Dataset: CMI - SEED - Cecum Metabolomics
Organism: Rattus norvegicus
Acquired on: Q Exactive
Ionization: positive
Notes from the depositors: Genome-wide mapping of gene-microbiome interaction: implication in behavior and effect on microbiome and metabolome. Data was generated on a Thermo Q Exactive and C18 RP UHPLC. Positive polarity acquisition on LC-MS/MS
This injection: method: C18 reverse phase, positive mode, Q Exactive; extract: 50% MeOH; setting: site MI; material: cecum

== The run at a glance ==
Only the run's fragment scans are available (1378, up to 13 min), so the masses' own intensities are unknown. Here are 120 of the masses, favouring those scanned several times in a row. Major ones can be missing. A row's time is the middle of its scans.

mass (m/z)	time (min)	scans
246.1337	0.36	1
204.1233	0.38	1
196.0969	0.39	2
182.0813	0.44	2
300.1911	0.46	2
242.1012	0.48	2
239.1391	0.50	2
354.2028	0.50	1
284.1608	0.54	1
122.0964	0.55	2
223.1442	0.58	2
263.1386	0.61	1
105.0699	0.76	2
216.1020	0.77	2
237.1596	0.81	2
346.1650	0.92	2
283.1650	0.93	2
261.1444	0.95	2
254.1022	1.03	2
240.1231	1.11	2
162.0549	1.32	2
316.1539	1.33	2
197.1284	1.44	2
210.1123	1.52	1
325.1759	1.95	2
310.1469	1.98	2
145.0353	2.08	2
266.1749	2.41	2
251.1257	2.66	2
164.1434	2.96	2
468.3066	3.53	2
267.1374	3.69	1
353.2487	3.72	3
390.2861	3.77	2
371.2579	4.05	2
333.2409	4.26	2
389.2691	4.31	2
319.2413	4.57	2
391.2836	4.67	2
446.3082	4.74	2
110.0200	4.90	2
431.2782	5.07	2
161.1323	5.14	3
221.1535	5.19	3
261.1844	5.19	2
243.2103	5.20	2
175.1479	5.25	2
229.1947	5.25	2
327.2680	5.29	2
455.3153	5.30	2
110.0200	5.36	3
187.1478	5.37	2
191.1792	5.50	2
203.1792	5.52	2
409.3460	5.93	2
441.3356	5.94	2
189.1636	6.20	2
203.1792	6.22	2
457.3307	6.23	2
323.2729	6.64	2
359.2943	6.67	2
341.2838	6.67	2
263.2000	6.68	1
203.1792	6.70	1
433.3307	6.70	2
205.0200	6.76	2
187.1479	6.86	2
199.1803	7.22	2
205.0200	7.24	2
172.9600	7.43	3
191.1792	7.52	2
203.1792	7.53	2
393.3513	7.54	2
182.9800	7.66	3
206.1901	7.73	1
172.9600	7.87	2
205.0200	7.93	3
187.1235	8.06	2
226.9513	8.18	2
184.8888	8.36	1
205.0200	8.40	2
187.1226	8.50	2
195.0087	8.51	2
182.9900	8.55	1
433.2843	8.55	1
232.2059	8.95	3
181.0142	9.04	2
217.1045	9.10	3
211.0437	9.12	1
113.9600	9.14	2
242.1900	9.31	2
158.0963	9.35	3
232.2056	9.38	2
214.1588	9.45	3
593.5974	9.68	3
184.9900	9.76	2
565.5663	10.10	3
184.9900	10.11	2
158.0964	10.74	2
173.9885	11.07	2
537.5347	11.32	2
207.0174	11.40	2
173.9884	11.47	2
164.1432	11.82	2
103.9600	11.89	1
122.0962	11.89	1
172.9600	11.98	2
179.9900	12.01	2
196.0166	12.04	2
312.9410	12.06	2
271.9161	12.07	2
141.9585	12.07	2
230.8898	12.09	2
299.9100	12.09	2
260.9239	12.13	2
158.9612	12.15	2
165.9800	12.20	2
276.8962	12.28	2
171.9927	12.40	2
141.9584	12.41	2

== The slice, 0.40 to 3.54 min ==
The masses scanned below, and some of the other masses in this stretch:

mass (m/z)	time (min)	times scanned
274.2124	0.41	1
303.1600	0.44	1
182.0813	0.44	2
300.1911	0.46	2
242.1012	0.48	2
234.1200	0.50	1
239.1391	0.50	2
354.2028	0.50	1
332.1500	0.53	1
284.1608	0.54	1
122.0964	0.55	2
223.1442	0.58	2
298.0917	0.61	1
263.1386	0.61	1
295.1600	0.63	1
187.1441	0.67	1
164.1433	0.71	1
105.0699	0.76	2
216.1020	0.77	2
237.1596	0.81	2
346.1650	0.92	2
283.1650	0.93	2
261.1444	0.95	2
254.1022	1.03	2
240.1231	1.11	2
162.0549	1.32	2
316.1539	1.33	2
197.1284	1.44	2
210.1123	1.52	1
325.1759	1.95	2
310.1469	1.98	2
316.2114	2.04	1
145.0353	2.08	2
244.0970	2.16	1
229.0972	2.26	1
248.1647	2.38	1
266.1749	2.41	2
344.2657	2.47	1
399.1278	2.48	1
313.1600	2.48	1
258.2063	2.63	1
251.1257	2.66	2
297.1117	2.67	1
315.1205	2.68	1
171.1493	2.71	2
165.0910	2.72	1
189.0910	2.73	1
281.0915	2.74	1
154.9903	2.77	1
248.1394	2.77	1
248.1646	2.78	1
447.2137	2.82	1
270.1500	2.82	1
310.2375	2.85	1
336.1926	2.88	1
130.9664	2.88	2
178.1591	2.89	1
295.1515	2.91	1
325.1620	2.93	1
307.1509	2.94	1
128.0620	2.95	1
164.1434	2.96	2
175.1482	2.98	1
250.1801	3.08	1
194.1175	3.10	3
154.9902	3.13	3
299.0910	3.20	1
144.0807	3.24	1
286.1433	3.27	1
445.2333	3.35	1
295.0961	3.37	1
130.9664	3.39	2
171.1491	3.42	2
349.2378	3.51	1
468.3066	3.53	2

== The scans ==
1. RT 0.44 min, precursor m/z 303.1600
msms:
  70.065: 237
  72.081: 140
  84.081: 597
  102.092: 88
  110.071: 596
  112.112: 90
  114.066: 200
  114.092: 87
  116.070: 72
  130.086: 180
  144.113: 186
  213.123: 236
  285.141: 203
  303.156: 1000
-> Fragments with one fitting formula: 144.113 C6H14N3O+, 130.086 C6H12NO2+, 114.092 C6H12NO+, 114.066 C4H8N3O+, 112.112 C7H14N+, 110.071 C5H8N3+, 102.092 C5H12NO+, 84.081 C5H10N+, 72.081 C4H10N+, 70.065 C4H8N+.

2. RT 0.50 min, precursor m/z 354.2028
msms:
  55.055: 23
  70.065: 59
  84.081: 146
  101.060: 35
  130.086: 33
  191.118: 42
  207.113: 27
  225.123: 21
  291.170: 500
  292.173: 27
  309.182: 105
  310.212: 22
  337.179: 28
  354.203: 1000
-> Tentative composition C17H28N3O5+. (p = 0.64).
Peaks:
  55.055 C4H7+
  70.065 C4H8N+
  84.081 C5H10N+
  101.060 C5H9O2+
  130.086 C6H12NO2+
  191.118 C11H15N2O+
  207.113 C11H15N2O2+
  225.123 C11H17N2O3+
  291.170 C16H23N2O3+ (loss of CH5NO2)
  309.182 C16H25N2O4+ (loss of CH3NO)
  310.212 C16H28N3O3+ (loss of CO2)
  354.203 precursor

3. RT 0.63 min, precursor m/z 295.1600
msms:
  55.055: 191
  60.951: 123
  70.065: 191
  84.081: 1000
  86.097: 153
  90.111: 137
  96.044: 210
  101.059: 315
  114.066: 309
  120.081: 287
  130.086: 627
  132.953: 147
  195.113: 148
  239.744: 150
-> Fragments with one fitting formula: 130.086 C6H12NO2+, 120.081 C8H10N+, 114.066 C4H8N3O+, 96.044 C5H6NO+, 86.097 C5H12N+, 84.081 C5H10N+, 70.065 C4H8N+, 55.055 C4H7+. Ranked ion formulas (unconfirmed): C10H23N4O6+ 0.08.

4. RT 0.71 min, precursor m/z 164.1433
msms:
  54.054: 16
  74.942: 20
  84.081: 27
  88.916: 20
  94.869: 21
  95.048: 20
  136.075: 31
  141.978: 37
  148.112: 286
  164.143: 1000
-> C11H18N+; most likely C11H17N as [M+H]+. No structure assigned. This scan alone may not settle the call. (p = 0.84).
Peaks:
  84.081 C5H10N+ (loss of C6H8)
  148.112 C10H14N+ (loss of CH4)
  164.143 precursor

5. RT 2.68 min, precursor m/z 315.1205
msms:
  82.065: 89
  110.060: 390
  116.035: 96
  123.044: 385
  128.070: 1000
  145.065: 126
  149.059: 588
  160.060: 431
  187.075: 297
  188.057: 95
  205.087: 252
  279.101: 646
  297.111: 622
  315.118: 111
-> C18H19O5+; most likely C18H18O5 as [M+H]+. No structure assigned. (p = 0.72).
Peaks:
  123.044 C7H7O2+
  145.065 C10H9O+
  149.059 C9H9O2+
  187.075 C12H11O2+
  205.087 C12H13O3+
  279.101 C18H15O3+ (loss of 2 H2O)
  297.111 C18H17O4+ (loss of H2O)
Ranked candidates for C18H18O5 [M+H]+:
  4-Hydroxyenterolactone, O=C1OCC(Cc2cccc(O)c2)C1Cc1ccc(O)c(O)c1 14%
  4'-Hydroxyenterolactone, O=C1OCC(Cc2ccc(O)c(O)c2)C1Cc1cccc(O)c1 11%
  5-Hydroxyenterolactone, O=C1OCC(Cc2cccc(O)c2)C1Cc1cc(O)cc(O)c1 5%
  2'-Hydroxyenterolactone, O=C1OCC(Cc2cccc(O)c2O)C1Cc1cccc(O)c1 5%
  2-Hydroxyenterolactone, O=C1OCC(Cc2cccc(O)c2)C1Cc1cccc(O)c1O 4%
  none of these 61%

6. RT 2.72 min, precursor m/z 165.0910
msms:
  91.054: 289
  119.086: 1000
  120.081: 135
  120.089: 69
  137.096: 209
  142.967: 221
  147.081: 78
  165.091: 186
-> Losses from the precursor: CO to 137.096, CH2O2 to 119.086. Ranked ion formulas (unconfirmed): C10H13O2+ 0.93. If C10H13O2+: fragment formulas: 147.081 C10H11O+, 137.096 C9H13O+, 119.086 C9H11+, 91.054 C7H7+.

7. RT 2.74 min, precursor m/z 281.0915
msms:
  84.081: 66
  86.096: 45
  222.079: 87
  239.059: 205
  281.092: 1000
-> C16H13N2O3+; most likely C16H12N2O3 as [M+H]+. No structure assigned.

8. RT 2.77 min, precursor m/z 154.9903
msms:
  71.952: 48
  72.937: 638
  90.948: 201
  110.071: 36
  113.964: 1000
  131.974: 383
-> Likely inorganic or metal-containing ion. (p = 0.80)

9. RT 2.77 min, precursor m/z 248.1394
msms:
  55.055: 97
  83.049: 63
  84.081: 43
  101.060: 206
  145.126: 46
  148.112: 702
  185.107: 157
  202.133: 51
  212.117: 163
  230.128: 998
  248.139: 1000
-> Tentative composition C13H18N3O2+. This scan alone may not settle the call. (p = 0.79).
Peaks:
  55.055 C4H7+
  83.049 C5H7O+
  84.081 C5H10N+
  101.060 C5H9O2+
  148.112 C10H14N+
  185.107 C12H13N2+ (loss of CH5NO2)
  202.133 C12H16N3+ (loss of CH2O2)
  212.117 C13H14N3+ (loss of 2 H2O)
  230.128 C13H16N3O+ (loss of H2O)
  248.139 precursor

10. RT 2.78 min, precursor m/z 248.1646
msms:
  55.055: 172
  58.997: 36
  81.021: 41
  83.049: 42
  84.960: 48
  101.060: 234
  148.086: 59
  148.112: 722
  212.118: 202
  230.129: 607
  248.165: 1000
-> Tentative composition C15H22NO2+. (p = 0.73).
Peaks:
  55.055 C4H7+
  83.049 C5H7O+
  101.060 C5H9O2+
  148.112 C10H14N+
  230.129 C15H18O2+•
  248.165 precursor

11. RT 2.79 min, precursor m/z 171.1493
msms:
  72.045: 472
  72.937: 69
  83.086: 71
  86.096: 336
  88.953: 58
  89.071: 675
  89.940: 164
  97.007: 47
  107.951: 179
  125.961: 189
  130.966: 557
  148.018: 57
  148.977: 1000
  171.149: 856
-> Tentative composition C9H19N2O+.

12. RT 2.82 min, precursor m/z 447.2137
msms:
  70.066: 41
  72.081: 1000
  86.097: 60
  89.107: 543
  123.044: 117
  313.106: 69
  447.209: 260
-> Fragments with one fitting formula: 123.044 C7H7O2+, 89.107 C4H13N2+, 86.097 C5H12N+, 72.081 C4H10N+. Ranked ion formulas (unconfirmed): C23H31N2O7+ 0.13.

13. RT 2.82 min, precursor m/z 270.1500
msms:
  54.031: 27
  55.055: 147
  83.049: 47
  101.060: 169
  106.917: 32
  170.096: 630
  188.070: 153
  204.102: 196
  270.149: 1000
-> C17H20NO2+; most likely C17H20NO2 as [M]+. No structure assigned. (p = 0.76).
Peaks:
  55.055 C4H7+
  83.049 C5H7O+
  101.060 C5H9O2+
  170.096 C12H12N+
  188.070 C11H10NO2+ (loss of C6H10)
  204.102 C12H14NO2+ (loss of C5H6)
  270.149 precursor
Ranked candidates for C17H20NO2 [M]+:
  O=C(O)CCCC[n+]1ccc(Cc2ccccc2)cc1 (in silico) 9%
  O=C(O)CCCC[n+]1cccc(Cc2ccccc2)c1 (in silico) 8%
  none of these 83%

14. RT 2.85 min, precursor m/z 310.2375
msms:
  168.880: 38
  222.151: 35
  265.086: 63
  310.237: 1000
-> Tentative composition C18H32NO3+. This scan alone may not settle the call.

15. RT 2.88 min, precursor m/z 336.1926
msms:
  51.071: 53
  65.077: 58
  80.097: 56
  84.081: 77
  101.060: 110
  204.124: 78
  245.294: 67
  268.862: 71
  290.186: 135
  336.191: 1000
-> Tentative composition C17H26N3O4+. This scan alone may not settle the call.

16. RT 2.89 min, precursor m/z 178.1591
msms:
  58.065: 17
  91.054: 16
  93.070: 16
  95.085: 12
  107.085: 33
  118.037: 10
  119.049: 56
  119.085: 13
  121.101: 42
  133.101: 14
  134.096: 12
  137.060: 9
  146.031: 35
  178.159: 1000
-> Tentative composition C12H20N+. (p = 0.89).
Peaks:
  58.065 C3H8N+
  91.054 C7H7+ (loss of C5H13N)
  93.070 C7H9+ (loss of C5H11N)
  95.085 C7H11+ (loss of C5H9N)
  107.085 C8H11+ (loss of C4H9N)
  119.085 C9H11+ (loss of C3H9N)
  121.101 C9H13+ (loss of C3H7N)
  133.101 C10H13+ (loss of C2H7N)
  134.096 C9H12N+ (loss of C3H8)
  178.159 precursor

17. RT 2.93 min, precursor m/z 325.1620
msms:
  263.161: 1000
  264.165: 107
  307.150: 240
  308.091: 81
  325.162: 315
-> C15H26NaO6+; most likely C15H26O6 as [M+Na]+. No structure assigned. This scan alone may not settle the call. (p = 0.77).
Peaks:
  263.161 C14H24NaO3+ (loss of CH2O3)
  307.150 C15H24NaO5+ (loss of H2O)
  325.162 precursor

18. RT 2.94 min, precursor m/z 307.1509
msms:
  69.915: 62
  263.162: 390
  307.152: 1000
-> Tentative composition C15H24NaO5+. Another ion of the same compound would help confirm this. (p = 0.89).
Peaks:
  263.162 C14H24NaO3+ (loss of CO2)
  307.152 precursor

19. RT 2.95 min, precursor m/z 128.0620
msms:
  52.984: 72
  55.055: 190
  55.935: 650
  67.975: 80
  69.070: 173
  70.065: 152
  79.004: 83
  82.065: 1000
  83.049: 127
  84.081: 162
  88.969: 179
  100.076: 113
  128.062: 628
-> Likely inorganic or metal-containing ion. This scan alone may not settle the call. (p = 0.78)

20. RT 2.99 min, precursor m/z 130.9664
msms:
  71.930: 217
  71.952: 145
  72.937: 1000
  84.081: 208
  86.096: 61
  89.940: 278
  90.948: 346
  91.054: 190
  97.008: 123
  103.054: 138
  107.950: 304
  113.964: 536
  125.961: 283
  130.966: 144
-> Likely inorganic or metal-containing ion. (p = 0.80)

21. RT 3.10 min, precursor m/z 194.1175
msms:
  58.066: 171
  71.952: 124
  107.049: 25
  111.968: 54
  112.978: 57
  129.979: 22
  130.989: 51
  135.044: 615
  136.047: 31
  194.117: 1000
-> C11H16NO2+; most likely C11H16NO2 as [M]+. No structure assigned. (p = 0.81).
Peaks:
  58.066 C3H8N+
  107.049 C7H7O+ (loss of C4H9NO)
  135.044 C8H7O2+ (loss of C3H9N)
  194.117 precursor
Ranked candidates for C11H16NO2 [M]+:
  (4-carboxyphenyl)methyl-trimethylazanium, C[N+](C)(C)Cc1ccc(C(=O)O)cc1 48%
  (3-carboxyphenyl)methyl-trimethylazanium, C[N+](C)(C)Cc1cccc(C(=O)O)c1 3%
  none of these 49%

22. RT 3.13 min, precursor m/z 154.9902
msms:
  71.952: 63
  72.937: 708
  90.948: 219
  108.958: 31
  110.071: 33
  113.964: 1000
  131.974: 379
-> Likely inorganic or metal-containing ion. (p = 0.80)

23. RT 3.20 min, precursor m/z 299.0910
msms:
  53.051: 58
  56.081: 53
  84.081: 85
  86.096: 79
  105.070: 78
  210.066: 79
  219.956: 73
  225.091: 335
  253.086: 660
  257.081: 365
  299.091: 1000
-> Losses from the precursor: C2H2O to 257.081, CH2O2 to 253.086, C2H2O3 to 225.091. Fragments with one fitting formula: 105.070 C8H9+, 86.096 C5H12N+, 84.081 C5H10N+.

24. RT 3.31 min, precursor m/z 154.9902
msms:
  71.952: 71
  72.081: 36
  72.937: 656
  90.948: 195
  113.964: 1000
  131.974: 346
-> Likely inorganic or metal-containing ion. (p = 0.80)

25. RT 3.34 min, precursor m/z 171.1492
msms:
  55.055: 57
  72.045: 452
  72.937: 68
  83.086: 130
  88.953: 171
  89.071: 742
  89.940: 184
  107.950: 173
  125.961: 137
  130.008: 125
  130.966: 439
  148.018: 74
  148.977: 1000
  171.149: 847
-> Tentative composition C9H19N2O+.

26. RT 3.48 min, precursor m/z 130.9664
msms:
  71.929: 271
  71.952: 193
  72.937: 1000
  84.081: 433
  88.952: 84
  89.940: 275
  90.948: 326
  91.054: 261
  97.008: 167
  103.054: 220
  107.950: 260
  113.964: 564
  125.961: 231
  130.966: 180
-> Likely inorganic or metal-containing ion. (p = 0.80)

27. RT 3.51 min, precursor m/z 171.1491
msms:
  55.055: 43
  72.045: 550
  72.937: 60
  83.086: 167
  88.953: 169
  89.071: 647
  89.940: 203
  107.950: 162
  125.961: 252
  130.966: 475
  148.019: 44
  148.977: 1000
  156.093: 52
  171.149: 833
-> Tentative composition C9H19N2O+.

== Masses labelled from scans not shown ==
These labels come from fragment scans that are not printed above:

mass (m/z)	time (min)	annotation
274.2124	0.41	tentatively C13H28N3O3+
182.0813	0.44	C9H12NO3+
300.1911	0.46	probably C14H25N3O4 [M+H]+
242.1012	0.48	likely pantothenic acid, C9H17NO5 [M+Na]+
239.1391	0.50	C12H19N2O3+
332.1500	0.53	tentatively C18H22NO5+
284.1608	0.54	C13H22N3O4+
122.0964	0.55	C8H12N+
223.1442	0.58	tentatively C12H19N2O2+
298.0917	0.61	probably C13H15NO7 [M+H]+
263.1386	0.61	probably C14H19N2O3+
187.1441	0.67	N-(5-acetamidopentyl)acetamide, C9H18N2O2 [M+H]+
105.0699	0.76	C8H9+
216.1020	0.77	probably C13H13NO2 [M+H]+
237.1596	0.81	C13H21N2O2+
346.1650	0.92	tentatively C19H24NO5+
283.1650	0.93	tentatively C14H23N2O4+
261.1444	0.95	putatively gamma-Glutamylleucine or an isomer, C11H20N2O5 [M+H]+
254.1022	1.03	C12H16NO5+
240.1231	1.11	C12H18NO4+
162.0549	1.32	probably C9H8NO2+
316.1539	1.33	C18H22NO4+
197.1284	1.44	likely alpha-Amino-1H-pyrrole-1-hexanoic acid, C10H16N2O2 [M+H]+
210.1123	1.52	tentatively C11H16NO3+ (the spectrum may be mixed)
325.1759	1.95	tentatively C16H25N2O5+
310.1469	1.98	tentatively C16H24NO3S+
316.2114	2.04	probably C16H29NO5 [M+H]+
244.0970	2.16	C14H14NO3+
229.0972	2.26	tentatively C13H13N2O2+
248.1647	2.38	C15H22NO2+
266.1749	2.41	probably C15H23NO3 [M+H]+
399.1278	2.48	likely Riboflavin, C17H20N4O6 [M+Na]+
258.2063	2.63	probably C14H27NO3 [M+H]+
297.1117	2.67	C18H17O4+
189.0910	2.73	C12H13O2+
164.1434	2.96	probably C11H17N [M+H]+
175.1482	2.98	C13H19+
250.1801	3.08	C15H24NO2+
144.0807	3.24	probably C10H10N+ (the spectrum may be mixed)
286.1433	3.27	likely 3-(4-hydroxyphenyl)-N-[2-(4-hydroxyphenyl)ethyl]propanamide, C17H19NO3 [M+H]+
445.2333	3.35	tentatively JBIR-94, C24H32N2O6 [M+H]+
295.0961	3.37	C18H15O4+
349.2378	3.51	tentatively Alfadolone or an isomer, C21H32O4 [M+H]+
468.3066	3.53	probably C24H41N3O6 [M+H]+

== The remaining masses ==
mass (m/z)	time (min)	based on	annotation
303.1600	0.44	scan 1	unknown
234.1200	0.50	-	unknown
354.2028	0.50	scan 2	tentatively C17H28N3O5+
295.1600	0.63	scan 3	unknown
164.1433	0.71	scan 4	probably C11H17N [M+H]+
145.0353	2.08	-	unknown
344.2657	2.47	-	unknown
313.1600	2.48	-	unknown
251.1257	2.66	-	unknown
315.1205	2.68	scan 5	probably C18H18O5 [M+H]+
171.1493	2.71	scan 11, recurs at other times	tentatively C9H19N2O+ (perhaps background, or a peak's tail)
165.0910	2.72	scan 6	unknown
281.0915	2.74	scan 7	probably C16H12N2O3 [M+H]+
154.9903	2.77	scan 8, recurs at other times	probably an inorganic or metal-containing ion (perhaps background, or a peak's tail)
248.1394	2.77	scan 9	tentatively C13H18N3O2+
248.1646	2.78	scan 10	tentatively C15H22NO2+
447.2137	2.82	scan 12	unknown
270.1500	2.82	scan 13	probably C17H20NO2 [M]+
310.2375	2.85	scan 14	tentatively C18H32NO3+
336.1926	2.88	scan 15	tentatively C17H26N3O4+
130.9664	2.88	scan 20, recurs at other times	probably an inorganic or metal-containing ion (perhaps background, or a peak's tail)
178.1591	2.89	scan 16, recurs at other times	tentatively C12H20N+ (perhaps background, or a peak's tail)
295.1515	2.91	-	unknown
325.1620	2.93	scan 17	probably C15H26O6 [M+Na]+
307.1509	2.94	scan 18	tentatively C15H24NaO5+
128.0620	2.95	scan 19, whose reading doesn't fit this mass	unknown
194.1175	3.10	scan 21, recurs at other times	probably C11H16NO2 [M]+ (perhaps background, or a peak's tail)
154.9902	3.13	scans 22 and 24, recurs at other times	probably an inorganic or metal-containing ion (perhaps background, or a peak's tail)
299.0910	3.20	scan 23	unknown
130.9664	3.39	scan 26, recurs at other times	probably an inorganic or metal-containing ion (perhaps background, or a peak's tail)
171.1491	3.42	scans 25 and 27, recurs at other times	tentatively C9H19N2O+ (perhaps background, or a peak's tail)